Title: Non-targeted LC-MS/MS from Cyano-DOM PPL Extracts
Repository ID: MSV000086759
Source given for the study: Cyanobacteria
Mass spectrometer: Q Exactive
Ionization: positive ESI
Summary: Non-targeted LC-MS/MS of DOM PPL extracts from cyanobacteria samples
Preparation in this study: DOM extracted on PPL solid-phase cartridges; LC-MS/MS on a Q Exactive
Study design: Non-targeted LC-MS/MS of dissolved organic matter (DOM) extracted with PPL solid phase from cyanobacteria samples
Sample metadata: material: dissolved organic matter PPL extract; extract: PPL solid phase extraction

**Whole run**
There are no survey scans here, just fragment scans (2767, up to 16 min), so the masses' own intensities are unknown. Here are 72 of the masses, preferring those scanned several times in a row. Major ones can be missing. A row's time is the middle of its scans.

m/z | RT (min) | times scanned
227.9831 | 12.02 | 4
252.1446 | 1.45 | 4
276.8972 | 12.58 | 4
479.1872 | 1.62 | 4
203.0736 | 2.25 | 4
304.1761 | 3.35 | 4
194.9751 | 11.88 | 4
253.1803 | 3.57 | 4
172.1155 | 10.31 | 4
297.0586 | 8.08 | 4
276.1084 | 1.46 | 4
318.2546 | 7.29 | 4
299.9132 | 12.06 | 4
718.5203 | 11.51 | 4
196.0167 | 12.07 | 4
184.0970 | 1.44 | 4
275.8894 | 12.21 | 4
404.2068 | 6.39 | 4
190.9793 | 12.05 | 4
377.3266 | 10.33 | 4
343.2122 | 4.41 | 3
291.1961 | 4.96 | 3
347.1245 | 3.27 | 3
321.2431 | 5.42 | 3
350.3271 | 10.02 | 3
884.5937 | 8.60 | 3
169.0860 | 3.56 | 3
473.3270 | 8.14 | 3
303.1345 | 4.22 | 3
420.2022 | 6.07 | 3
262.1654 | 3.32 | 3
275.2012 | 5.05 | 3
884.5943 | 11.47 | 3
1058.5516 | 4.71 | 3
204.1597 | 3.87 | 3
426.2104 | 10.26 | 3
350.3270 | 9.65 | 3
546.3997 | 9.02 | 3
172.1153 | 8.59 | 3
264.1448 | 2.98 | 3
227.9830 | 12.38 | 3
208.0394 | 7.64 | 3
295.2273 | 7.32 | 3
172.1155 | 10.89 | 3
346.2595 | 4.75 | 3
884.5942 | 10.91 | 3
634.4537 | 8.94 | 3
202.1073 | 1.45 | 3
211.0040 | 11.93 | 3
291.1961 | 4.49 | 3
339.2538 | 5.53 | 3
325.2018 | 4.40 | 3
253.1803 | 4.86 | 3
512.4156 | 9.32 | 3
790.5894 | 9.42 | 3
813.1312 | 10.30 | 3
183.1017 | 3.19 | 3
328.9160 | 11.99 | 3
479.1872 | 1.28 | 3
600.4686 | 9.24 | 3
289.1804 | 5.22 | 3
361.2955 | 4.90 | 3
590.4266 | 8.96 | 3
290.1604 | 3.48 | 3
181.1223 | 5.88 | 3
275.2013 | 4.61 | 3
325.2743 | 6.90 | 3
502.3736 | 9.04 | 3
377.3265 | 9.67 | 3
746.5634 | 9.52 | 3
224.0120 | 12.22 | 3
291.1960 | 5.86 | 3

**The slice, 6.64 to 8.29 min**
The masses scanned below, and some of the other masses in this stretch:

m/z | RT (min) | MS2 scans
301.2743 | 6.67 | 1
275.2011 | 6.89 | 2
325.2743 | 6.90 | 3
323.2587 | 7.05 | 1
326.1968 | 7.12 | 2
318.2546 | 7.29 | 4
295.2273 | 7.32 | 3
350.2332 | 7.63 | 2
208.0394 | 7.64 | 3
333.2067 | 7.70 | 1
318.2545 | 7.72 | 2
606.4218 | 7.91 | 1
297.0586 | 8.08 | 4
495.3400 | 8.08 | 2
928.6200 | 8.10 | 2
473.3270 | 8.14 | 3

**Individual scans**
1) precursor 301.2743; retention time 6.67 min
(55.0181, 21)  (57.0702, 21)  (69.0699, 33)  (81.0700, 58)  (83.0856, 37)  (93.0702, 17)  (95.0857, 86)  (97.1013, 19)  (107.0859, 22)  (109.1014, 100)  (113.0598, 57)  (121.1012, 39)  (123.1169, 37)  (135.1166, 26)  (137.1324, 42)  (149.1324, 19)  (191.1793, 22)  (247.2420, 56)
C18H37O3+; most likely C18H36O3 as [M+H]+. No structure assigned. Estimated probability 0.87.
Peaks: 55.0181 C3H3O+; 57.0702 C4H9+; 69.0699 C5H9+; 81.0700 C6H9+; 83.0856 C6H11+; 93.0702 C7H9+; 95.0857 C7H11+; 97.1013 C7H13+; 107.0859 C8H11+; 109.1014 C8H13+; 113.0598 C6H9O2+; 121.1012 C9H13+; 123.1169 C9H15+; 135.1166 C10H15+; 137.1324 C10H17+; 149.1324 C11H17+; 247.2420 C18H31+ (3 H2O lost)

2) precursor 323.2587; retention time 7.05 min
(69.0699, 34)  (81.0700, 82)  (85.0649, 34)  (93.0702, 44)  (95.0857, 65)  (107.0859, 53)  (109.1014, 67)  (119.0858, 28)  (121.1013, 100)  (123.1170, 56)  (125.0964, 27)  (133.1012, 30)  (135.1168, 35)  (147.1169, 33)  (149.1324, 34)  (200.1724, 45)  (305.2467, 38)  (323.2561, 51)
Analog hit: Androstane-3,17-diol | CC12CCC3C(CCC4CC(O)CCC43C)C1CCC2O | [M+H]+ | delta +30.0106 | +CH2O. That gives C20H34O3 ([M+H]+). The link is tentative.
Peaks: 69.0699 C5H9+; 81.0700 C6H9+; 85.0649 C5H9O+; 93.0702 C7H9+; 95.0857 C7H11+; 107.0859 C8H11+; 109.1014 C8H13+; 119.0858 C9H11+; 121.1013 C9H13+; 123.1170 C9H15+; 125.0964 C8H13O+ (C12H22O2 lost); 133.1012 C10H13+ (C10H22O3 lost); 135.1168 C10H15+ (C10H20O3 lost); 147.1169 C11H15+ (C9H20O3 lost); 149.1324 C11H17+ (C9H18O3 lost); 305.2467 C20H33O2+ (H2O lost); 323.2561 C20H35O3+ (precursor)

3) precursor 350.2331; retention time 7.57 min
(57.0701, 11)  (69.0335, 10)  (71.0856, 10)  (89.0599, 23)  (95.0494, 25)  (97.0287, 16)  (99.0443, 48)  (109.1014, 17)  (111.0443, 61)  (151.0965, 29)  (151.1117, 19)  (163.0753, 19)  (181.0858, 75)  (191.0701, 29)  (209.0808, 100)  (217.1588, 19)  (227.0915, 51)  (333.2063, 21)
C20H32NO4+; most likely C20H28O4 as [M+NH4]+. No structure assigned. Estimated probability 0.97.
Peaks: 57.0701 C4H9+; 69.0335 C4H5O+; 71.0856 C5H11+; 95.0494 C6H7O+; 97.0287 C5H5O2+; 99.0443 C5H7O2+; 109.1014 C8H13+; 111.0443 C6H7O2+; 151.0965 C6H15O4+ (C14H17N lost); 151.1117 C10H15O+ (C10H17NO3 lost); 163.0753 C10H11O2+ (C10H21NO2 lost); 181.0858 C10H13O3+ (C10H19NO lost); 191.0701 C11H11O3+ (C9H21NO lost); 209.0808 C11H13O4+ (C9H19N lost); 217.1588 C15H21O+ (C5H11NO3 lost); 333.2063 C20H29O4+ (NH3 lost)

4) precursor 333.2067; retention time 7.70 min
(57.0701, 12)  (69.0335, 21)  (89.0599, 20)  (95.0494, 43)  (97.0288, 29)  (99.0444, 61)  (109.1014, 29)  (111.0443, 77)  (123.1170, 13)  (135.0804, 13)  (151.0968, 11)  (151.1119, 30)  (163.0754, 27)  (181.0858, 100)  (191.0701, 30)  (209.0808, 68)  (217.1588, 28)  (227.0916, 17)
Appears at about the same time as scan 3, and the two masses fit one molecule, C20H28O4, as [M+NH4]+ there and [M+H]+ here. So this ion is probably C20H29O4+.
Peaks: 57.0701 C4H9+; 69.0335 C4H5O+; 95.0494 C6H7O+; 97.0288 C5H5O2+; 99.0444 C5H7O2+; 109.1014 C8H13+; 111.0443 C6H7O2+; 123.1170 C9H15+; 135.0804 C9H11O+ (C11H18O3 lost); 151.0968 C6H15O4+ (C14H14 lost); 151.1119 C10H15O+ (C10H14O3 lost); 163.0754 C10H11O2+ (C10H18O2 lost); 181.0858 C10H13O3+ (C10H16O lost); 191.0701 C11H11O3+ (C9H18O lost); 209.0808 C11H13O4+ (C9H16 lost); 217.1588 C15H21O+ (C5H8O3 lost)

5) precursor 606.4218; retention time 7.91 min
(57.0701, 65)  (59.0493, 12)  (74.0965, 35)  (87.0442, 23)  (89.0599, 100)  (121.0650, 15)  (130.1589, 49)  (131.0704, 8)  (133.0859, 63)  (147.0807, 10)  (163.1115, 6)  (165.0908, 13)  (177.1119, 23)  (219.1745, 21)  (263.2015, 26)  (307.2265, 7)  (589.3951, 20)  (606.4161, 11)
Ion formula C31H60NO10+; adduct and structure open. Estimated probability 1.00.
Peaks: 57.0701 C4H9+; 59.0493 C3H7O+; 87.0442 C4H7O2+; 89.0599 C4H9O2+; 121.0650 C8H9O+; 131.0704 C6H11O3+; 133.0859 C6H13O3+; 147.0807 C10H11O+; 163.1115 C11H15O+; 165.0908 C10H13O2+; 177.1119 C8H17O4+; 219.1745 C15H23O+; 263.2015 C17H27O2+; 307.2265 C19H31O3+; 589.3951 C31H57O10+ (NH3 lost); 606.4161 C31H60NO10+ (precursor)

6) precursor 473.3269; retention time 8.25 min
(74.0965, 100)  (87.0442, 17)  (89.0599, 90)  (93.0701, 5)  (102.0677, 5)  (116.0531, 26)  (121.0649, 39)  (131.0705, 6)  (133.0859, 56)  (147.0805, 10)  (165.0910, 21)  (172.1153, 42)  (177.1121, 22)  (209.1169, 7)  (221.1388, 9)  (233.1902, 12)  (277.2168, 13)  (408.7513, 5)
C29H45O5+; most likely C29H44O5 as [M+H]+. No structure assigned. Estimated probability 0.76.
Peaks: 87.0442 C4H7O2+; 93.0701 C7H9+; 121.0649 C8H9O+; 131.0705 C6H11O3+; 147.0805 C10H11O+; 165.0910 C10H13O2+; 209.1169 C12H17O3+; 233.1902 C16H25O+; 277.2168 C18H29O2+ (C11H16O3 lost)

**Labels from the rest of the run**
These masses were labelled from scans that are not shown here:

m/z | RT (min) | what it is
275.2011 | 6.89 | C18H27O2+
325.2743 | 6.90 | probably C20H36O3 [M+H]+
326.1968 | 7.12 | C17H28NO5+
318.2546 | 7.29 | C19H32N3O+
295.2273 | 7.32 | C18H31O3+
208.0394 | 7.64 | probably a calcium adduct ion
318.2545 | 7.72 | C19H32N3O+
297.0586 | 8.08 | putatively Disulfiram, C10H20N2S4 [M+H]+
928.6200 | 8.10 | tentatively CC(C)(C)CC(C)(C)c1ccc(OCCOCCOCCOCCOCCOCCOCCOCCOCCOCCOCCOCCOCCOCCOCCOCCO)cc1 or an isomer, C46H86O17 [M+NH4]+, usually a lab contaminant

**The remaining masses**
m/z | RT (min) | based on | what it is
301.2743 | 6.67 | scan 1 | probably C18H36O3 [M+H]+
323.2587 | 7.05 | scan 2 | probably C20H34O3 [M+H]+
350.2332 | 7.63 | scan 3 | probably C20H28O4 [M+NH4]+
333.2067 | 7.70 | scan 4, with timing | probably [M+H]+ of the molecule that gives 350.2332 (C20H28O4)
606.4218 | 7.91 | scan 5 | C31H60NO10+
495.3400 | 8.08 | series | probably a PEG-type polymer or detergent, one of a series 44.026 Da apart in neutral mass
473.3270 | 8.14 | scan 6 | probably C29H44O5 [M+H]+, in a PEG-type series, so probably a contaminant

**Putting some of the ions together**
- At 7.63 min, 2 masses probably come from one molecule, C20H28O4: 350.2332 [M+NH4]+ and 333.2067 [M+H]+.